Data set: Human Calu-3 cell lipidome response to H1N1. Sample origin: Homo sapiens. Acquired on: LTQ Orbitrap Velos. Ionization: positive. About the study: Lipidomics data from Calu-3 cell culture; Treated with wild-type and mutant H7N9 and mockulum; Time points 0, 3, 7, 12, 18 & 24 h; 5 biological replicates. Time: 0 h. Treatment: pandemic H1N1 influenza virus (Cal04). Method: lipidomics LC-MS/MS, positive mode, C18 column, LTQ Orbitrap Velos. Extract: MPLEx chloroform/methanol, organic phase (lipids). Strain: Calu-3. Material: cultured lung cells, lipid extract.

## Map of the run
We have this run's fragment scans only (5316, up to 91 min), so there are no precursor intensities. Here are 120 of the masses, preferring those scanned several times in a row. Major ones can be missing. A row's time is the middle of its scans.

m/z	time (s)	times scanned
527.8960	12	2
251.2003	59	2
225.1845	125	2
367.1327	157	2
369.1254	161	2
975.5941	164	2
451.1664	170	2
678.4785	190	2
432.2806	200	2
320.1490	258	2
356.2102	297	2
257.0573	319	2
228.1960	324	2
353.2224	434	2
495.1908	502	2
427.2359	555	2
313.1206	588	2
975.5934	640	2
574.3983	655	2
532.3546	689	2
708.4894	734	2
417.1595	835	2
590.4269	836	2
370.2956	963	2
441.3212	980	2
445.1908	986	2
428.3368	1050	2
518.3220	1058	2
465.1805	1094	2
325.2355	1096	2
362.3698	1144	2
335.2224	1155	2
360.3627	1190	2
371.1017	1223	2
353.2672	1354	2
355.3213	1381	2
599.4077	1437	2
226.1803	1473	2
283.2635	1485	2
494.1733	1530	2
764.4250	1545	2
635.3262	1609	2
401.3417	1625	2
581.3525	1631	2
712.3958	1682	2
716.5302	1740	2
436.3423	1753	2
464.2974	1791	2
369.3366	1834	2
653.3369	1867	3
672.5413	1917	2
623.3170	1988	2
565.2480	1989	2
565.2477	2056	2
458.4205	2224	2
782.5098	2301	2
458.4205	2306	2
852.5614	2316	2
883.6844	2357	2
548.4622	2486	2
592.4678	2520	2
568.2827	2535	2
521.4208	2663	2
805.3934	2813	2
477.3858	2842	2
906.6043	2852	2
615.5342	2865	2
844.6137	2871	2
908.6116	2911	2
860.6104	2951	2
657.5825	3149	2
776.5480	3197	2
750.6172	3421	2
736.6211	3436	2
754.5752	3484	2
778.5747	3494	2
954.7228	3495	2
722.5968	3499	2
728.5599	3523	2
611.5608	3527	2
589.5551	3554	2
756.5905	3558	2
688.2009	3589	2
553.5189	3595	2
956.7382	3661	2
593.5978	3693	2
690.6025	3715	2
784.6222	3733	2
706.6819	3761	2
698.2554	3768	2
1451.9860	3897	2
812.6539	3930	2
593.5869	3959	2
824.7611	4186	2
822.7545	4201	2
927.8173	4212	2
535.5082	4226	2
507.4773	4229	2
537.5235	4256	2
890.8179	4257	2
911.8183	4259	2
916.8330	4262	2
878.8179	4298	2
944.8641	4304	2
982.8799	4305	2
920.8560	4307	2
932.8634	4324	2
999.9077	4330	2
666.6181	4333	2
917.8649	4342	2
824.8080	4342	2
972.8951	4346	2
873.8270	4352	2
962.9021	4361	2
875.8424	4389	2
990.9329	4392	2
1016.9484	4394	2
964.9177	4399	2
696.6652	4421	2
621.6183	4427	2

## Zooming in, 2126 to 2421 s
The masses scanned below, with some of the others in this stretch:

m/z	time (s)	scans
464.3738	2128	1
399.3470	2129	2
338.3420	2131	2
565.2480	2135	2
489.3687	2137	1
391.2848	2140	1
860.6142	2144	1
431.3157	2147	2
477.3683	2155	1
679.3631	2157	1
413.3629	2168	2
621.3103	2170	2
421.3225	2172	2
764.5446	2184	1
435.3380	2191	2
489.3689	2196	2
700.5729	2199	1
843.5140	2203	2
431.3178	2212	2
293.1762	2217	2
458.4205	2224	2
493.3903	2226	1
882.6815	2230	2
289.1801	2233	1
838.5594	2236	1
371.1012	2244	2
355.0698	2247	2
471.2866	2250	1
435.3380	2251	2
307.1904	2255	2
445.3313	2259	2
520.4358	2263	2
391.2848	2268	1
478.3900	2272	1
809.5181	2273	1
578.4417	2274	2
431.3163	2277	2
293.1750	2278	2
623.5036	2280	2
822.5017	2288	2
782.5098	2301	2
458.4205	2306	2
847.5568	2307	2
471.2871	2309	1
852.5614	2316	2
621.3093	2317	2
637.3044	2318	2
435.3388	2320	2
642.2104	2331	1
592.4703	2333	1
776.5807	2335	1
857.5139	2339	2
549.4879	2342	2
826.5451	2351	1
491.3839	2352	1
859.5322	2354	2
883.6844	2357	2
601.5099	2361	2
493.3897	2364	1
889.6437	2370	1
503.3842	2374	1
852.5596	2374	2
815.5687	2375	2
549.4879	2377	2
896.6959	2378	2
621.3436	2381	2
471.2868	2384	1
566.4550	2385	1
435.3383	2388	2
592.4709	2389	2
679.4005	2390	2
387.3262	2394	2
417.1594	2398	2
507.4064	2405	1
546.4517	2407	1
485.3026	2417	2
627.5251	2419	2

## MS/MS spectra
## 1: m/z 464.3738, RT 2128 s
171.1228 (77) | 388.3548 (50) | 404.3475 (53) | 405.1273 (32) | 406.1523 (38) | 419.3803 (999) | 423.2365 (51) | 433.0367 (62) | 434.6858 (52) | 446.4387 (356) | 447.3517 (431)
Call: Tentative composition C28H50NO4+. Much of the strong signal is not assigned to this ion.

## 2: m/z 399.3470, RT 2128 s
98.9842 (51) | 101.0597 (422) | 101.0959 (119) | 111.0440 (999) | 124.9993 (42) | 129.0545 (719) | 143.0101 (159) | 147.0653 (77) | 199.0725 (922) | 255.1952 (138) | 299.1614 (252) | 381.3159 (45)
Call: Likely formula C24H46O4 ([M+H]+, ion C24H47O4+). (p = 0.97). Class: Fatty Acyls.
Fragment ions:
101.0597 = C5H9O2+
101.0959 = C6H13O+
111.0440 = C6H7O2+
129.0545 = C6H9O3+
147.0653 = C6H11O4+
255.1952 = C15H27O3+
Candidates for C24H46O4 [M+H]+, with the chance of each:
bis(7-methyloctyl) hexanedioate, CC(C)CCCCCCOC(=O)CCCCC(=O)OCCCCCCC(C)C, p=0.13
bis(3,5,5-trimethylhexyl) hexanedioate, CC(CCOC(=O)CCCCC(=O)OCCC(C)CC(C)(C)C)CC(C)(C)C, p=0.05
dinonyl hexanedioate, CCCCCCCCCOC(=O)CCCCC(=O)OCCCCCCCCC, p=0.04
not listed, p=0.78

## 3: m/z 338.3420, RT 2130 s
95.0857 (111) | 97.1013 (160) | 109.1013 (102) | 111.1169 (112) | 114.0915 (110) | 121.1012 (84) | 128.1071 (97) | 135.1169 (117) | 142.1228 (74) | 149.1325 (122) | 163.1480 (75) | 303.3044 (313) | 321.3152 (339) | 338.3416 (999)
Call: Likely formula C22H43NO ([M+H]+, ion C22H44NO+). (p = 0.98). Class: Fatty Acyls.
Fragment ions:
95.0857 = C7H11+
97.1013 = C7H13+
109.1013 = C8H13+
111.1169 = C8H15+
114.0915 = C6H12NO+
121.1012 = C9H13+
128.1071 = C7H14NO+
135.1169 = C10H15+
142.1228 = C8H16NO+
149.1325 = C11H17+
163.1480 = C12H19+
303.3044 = C22H39+
321.3152 = C22H41O+
338.3416 = C22H44NO+ precursor

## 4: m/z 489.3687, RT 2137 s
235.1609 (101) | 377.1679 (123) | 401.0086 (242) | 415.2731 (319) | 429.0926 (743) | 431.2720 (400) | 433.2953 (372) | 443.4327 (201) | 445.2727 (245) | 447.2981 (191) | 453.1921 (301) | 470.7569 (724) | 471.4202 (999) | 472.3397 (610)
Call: Tentative composition C29H49N2O4+.

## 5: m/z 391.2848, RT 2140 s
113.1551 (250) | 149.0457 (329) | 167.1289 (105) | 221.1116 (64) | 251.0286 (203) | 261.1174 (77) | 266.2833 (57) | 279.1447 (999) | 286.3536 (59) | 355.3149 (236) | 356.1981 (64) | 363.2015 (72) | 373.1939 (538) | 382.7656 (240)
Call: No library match. No formula scored well. Fragments with one fitting formula: 167.1289 C8H15N4+, 149.0457 C6H5N4O+.

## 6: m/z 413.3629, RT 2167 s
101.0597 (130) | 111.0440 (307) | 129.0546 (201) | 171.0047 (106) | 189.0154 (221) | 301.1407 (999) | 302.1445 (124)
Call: Likely formula C25H48O4 ([M+H]+, ion C25H49O4+).

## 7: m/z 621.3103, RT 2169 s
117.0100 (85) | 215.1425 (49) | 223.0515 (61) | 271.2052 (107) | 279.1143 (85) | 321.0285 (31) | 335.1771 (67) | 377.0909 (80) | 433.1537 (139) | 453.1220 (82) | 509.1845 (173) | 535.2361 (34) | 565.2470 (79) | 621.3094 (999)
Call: Likely formula C33H50O7P2 ([M+H]+, ion C33H51O7P2+). (p = 0.94). Class: Benzene and substituted derivatives.
Fragment ions:
215.1425 = C15H19O+
223.0515 = C11H12O3P+
271.2052 = C19H27O+
279.1143 = C15H20O3P+
321.0285 = C11H15O7P2+
335.1771 = C19H28O3P+
377.0909 = C15H23O7P2+
433.1537 = C19H31O7P2+
453.1220 = C21H27O7P2+
509.1845 = C25H35O7P2+
535.2361 = C28H41O6P2+
565.2470 = C29H43O7P2+
621.3094 = C33H51O7P2+ precursor

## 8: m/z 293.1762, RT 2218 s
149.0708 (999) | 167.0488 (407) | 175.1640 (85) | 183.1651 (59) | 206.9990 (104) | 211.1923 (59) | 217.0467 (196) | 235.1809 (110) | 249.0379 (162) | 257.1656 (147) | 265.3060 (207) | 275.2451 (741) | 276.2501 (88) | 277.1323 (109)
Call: Tentative composition C17H25O4+. A better scan would help confirm this. Much of the strong signal is not assigned to this ion.

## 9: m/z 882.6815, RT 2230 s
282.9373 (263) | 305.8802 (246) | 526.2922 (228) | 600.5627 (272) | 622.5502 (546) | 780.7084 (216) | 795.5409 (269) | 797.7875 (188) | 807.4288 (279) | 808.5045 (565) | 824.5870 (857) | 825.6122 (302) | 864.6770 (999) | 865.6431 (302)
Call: Tentative composition C54H92NO8+. Another ion of the same compound would help confirm this.

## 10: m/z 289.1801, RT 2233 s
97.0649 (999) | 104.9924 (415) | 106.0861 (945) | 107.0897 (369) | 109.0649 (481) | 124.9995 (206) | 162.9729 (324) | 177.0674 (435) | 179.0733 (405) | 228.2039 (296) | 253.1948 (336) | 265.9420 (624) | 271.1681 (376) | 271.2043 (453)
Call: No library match. No formula scored well. Fragments with one fitting formula: 109.0649 C7H9O+, 97.0649 C6H9O+.

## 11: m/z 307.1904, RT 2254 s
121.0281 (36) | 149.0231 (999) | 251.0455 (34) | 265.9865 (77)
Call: Likely formula C18H26O4 ([M+H]+, ion C18H27O4+). (p = 0.97). Class: Benzene and substituted derivatives.
Fragment ions:
149.0231 = C8H5O3+

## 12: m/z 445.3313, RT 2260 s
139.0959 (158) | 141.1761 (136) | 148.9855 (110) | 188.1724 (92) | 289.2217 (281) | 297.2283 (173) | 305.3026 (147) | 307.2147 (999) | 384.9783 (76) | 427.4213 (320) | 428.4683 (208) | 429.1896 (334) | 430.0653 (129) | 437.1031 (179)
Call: Tentative composition C28H45O4+. A better scan would help confirm this. Much of the strong signal is not assigned to this ion.

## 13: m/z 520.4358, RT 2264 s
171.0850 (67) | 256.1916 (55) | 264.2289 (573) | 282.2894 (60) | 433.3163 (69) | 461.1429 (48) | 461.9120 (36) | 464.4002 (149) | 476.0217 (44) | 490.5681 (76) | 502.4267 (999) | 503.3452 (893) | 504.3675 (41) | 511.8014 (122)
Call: Tentative composition C32H58NO4+. Much of the strong signal is not assigned to this ion.

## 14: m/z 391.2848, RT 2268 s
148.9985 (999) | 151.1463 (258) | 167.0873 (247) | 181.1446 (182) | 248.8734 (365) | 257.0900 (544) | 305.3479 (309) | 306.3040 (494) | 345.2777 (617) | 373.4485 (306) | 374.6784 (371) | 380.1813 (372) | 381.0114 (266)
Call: Tentative composition C24H39O4+. Much of the strong signal is not assigned to this ion.

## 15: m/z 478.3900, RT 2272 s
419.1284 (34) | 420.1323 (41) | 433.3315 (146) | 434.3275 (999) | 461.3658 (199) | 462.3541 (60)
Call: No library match. Ranked ion formulas (unconfirmed): C29H52NO4+ 0.69. Assuming C29H52NO4+: peaks explained: 434.3275 C26H44NO4+, 433.3315 C27H45O4+. Mass differences fit C2H7N to 433.3315.

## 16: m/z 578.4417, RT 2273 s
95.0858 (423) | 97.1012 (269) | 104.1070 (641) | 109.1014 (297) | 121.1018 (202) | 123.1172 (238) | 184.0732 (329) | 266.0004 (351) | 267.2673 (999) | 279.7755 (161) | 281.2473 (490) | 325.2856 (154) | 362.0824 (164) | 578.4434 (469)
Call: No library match. No formula scored well. Fragments with one fitting formula: 123.1172 C9H15+, 121.1018 C9H13+, 109.1014 C8H13+, 104.1070 C5H14NO+, 97.1012 C7H13+, 95.0858 C7H11+. Commonly read as 104.1070 (choline), though other structures fit.

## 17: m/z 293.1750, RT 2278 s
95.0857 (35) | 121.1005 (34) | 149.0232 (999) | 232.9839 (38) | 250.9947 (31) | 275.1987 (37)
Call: Likely formula C17H24O4 ([M+H]+, ion C17H25O4+). (p = 0.83).
Fragment ions:
149.0232 = C8H5O3+
Candidates for C17H24O4 [M+H]+, with the chance of each:
2-nonoxycarbonylbenzoic acid, CCCCCCCCCOC(=O)c1ccccc1C(=O)O, p=0.07
monoisononyl phthalate, CC(C)CCCCCCOC(=O)c1ccccc1C(=O)O, p=0.05
not listed, p=0.88

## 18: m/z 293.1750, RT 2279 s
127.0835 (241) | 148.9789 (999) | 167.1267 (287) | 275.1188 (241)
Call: Tentative composition C17H25O4+. A better scan would help confirm this. Much of the strong signal is not assigned to this ion.

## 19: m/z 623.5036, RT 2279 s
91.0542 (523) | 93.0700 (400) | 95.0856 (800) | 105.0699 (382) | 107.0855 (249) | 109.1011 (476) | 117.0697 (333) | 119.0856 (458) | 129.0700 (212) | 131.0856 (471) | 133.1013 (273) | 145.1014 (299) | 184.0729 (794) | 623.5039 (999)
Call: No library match. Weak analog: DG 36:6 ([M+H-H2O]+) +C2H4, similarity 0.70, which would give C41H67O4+. Ranked ion formulas (unconfirmed): C41H67O4+ 0.82. Assuming C41H67O4+: fragment formulas: 145.1014 C11H13+, 133.1013 C10H13+, 131.0856 C10H11+, 129.0700 C10H9+, 119.0856 C9H11+, 117.0697 C9H9+, 109.1011 C8H13+, 107.0855 C8H11+, 105.0699 C8H9+, 95.0856 C7H11+, 93.0700 C7H9+, 91.0542 C7H7+.

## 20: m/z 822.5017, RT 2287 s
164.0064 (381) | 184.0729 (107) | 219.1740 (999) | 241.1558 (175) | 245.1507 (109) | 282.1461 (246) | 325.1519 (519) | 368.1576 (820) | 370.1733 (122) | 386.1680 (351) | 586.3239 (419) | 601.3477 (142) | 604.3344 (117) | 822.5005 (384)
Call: Likely formula C48H69N3O7 ([M+Na]+, ion C48H69N3NaO7+). (p = 0.89).
Fragment ions:
164.0064 = C4H3N3NaO3+
219.1740 = C15H23O+
241.1558 = C15H22NaO+
245.1507 = C14H22NaO2+
282.1461 = C16H21NNaO2+
325.1519 = C17H22N2NaO3+
368.1576 = C18H23N3NaO4+
370.1733 = C18H25N3NaO4+
386.1680 = C18H25N3NaO5+
586.3239 = C33H45N3NaO5+
601.3477 = C36H50NaO6+
604.3344 = C33H47N3NaO6+
822.5005 = C48H69N3NaO7+ precursor
Candidates for C48H69N3O7 [M+Na]+, with the chance of each:
CC(C)(C)c1cc(Cn2c(=O)n(Cc3cc(C(C)(C)C)c(O)c(C(C)(C)C)c3)c(=O)n(Cc3cc(C(C)(C)C)c(O)c(C(C)(C)CO)c3)c2=O)cc(C(C)(C)C)c1O (in silico), p=0.07
CC(C)(C)c1cc(Cn2c(=O)n(Cc3cc(C(C)(C)C)c(O)c(C(C)(C)C)c3)c(=O)n(C(O)c3cc(C(C)(C)C)c(O)c(C(C)(C)C)c3)c2=O)cc(C(C)(C)C)c1O (in silico), p=0.04
CC(C)(C)c1cc(Cn2c(=O)n(Cc3cc(C(C)(C)C)c(O)c(C(C)(C)C)c3)c(=O)n(Cc3cc(C(C)(C)C)c(O)c(C(C)(C)C)c3O)c2=O)cc(C(C)(C)C)c1O (in silico), p=0.04
not listed, p=0.85

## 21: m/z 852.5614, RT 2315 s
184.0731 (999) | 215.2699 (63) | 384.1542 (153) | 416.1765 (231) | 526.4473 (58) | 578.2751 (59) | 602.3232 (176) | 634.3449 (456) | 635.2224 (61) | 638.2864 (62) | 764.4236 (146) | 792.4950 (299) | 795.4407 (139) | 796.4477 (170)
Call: Tentative composition C43H83NO13P+. Another ion of the same compound would help confirm this.

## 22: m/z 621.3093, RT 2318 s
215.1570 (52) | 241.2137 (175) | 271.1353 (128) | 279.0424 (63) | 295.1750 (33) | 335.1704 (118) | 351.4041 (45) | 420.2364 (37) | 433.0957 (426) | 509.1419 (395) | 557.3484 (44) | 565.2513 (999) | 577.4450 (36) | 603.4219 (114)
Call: Ion formula C33H51O7P2+; adduct and structure open. A better scan would help confirm this.

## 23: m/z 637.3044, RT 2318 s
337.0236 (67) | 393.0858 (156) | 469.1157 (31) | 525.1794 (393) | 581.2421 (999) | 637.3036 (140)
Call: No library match. Ranked ion formulas (unconfirmed): C27H50NaO15+ 0.73; C33H49O10S+ 0.08. If right, neutral C27H50O15, [M+Na]+. Assuming C27H50NaO15+: assigned ions: 581.2421 C23H42NaO15+, 525.1794 C19H34NaO15+, 393.0858 C11H21O15+. Mass differences fit C4H8 to 581.2421.

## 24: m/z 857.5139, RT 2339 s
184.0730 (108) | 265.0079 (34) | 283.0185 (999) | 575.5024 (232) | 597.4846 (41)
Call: Likely formula C43H79O13P ([M+Na]+, ion C43H79NaO13P+). (p = 0.96). Class: Glycerophospholipids.
Fragment ions:
283.0185 = C6H13NaO9P+

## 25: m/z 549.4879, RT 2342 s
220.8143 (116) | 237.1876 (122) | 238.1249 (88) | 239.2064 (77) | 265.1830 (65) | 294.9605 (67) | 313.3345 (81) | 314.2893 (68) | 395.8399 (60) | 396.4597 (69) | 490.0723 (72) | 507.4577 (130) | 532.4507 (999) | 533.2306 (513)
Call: Ion formula C35H65O4+; adduct and structure open. A better scan would help confirm this.

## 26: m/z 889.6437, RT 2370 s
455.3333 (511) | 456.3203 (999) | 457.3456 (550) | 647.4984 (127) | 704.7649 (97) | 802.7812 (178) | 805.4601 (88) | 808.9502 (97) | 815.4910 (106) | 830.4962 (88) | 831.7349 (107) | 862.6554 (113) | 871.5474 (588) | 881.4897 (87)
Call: Tentative composition C51H90N2O8P+.

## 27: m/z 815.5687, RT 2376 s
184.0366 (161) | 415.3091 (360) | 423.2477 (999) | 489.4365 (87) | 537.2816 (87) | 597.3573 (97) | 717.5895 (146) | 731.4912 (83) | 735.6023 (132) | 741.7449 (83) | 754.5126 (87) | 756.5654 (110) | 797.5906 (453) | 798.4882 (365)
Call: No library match. No formula scored well. Mass differences fit HPO3 to 735.6023, H3PO4 to 717.5895.

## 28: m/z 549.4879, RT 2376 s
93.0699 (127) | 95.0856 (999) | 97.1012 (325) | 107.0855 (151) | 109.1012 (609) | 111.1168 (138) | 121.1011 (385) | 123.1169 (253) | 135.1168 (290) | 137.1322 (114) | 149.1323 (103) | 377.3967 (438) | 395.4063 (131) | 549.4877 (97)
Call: Likely formula C35H66O5 ([M+H-H2O]+, ion C35H65O4+). (p = 0.88). Class: Glycerolipids.
Fragment ions:
93.0699 = C7H9+
95.0856 = C7H11+
97.1012 = C7H13+
107.0855 = C8H11+
109.1012 = C8H13+
111.1168 = C8H15+
121.1011 = C9H13+
123.1169 = C9H15+
135.1168 = C10H15+
137.1322 = C10H17+
149.1323 = C11H17+
549.4877 = C35H65O4+ precursor

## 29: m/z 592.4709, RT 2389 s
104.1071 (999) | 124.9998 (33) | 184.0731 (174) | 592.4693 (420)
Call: [M+H]+ of LPC O-24:1, C32H66NO6P. (p = 0.94).
Fragment ions:
104.1071 = C5H14NO+
184.0731 = C5H15NO4P+
592.4693 = C32H67NO6P+ precursor

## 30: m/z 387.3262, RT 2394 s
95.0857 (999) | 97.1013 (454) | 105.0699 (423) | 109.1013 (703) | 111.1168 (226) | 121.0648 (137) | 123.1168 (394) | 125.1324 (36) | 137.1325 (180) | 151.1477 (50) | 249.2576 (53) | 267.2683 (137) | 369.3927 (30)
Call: Ion formula C26H43O2+; adduct and structure open. (p = 0.99).
Fragment ions:
95.0857 = C7H11+
97.1013 = C7H13+
105.0699 = C8H9+
109.1013 = C8H13+
111.1168 = C8H15+
121.0648 = C8H9O+
123.1168 = C9H15+
137.1325 = C10H17+
151.1477 = C11H19+
249.2576 = C18H33+
267.2683 = C18H35O+

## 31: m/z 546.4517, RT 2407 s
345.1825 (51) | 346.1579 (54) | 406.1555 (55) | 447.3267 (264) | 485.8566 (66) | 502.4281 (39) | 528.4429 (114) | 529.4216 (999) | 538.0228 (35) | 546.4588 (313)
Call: Tentative composition C34H60NO4+.

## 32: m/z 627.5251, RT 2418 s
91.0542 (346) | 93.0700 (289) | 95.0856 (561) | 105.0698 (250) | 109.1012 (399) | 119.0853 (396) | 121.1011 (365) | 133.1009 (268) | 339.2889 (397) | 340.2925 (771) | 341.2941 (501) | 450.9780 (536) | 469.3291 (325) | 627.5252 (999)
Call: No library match. No formula scored well. Fragments with one fitting formula: 133.1009 C10H13+, 121.1011 C9H13+, 119.0853 C9H11+, 109.1012 C8H13+, 105.0698 C8H9+, 95.0856 C7H11+, 93.0700 C7H9+, 91.0542 C7H7+. Commonly read as 91.0542 (benzyl or tropylium), though other structures fit.

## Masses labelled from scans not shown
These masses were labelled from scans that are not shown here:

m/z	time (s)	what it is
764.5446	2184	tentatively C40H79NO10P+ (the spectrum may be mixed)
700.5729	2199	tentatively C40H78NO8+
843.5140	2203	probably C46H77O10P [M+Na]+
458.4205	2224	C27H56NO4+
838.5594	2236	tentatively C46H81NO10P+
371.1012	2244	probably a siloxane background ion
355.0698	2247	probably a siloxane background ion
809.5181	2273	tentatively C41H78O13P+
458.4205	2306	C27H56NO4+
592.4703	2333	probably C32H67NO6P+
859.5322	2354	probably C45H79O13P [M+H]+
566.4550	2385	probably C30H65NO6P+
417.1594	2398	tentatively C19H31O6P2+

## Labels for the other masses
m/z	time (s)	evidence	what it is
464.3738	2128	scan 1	tentatively C28H50NO4+ (the spectrum may be mixed)
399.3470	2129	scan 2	probably C24H46O4 [M+H]+
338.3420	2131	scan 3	probably C22H43NO [M+H]+
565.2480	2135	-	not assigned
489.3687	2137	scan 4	tentatively C29H49N2O4+
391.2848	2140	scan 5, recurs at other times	not assigned (perhaps background, or a peak's tail)
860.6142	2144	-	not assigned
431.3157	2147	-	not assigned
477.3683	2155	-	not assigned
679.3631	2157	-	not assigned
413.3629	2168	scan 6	probably C25H48O4 [M+H]+
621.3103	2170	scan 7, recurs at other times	probably C33H50O7P2 [M+H]+ (perhaps background, or a peak's tail)
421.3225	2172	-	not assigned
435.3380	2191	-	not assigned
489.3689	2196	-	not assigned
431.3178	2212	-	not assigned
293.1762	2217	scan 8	tentatively C17H25O4+ (the spectrum may be mixed)
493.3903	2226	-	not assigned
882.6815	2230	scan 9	tentatively C54H92NO8+
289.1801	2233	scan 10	not assigned
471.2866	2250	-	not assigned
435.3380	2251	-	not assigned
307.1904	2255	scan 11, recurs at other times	probably C18H26O4 [M+H]+ (perhaps background, or a peak's tail)
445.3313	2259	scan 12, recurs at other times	tentatively C28H45O4+ (the spectrum may be mixed) (perhaps background, or a peak's tail)
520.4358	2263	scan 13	tentatively C32H58NO4+ (the spectrum may be mixed)
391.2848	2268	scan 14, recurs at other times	tentatively C24H39O4+ (the spectrum may be mixed) (perhaps background, or a peak's tail)
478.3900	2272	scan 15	not assigned
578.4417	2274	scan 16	not assigned
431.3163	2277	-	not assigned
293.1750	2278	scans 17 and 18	probably C17H24O4 [M+H]+
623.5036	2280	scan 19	not assigned
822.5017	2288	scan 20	probably C48H69N3O7 [M+Na]+
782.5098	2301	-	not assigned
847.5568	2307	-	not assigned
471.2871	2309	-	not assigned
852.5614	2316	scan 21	tentatively C43H83NO13P+
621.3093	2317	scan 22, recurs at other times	probably C33H51O7P2+ (perhaps background, or a peak's tail)
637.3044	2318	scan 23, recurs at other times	not assigned (perhaps background, or a peak's tail)
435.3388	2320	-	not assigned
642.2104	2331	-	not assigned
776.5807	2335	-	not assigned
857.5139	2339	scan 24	probably C43H79O13P [M+Na]+
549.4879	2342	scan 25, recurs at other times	probably C35H65O4+ (perhaps background, or a peak's tail)
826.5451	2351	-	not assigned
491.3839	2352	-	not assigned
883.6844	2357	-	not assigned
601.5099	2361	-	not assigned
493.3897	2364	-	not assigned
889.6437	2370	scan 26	tentatively C51H90N2O8P+
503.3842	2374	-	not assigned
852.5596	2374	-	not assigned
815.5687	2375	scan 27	not assigned
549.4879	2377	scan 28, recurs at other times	probably C35H66O5 [M+H-H2O]+ (perhaps background, or a peak's tail)
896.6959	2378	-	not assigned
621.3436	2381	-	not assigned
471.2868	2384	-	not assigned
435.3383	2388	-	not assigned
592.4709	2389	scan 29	LPC O-24:1, C32H66NO6P [M+H]+
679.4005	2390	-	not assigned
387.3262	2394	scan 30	C26H43O2+
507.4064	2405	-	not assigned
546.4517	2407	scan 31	tentatively C34H60NO4+
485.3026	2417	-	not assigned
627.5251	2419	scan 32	not assigned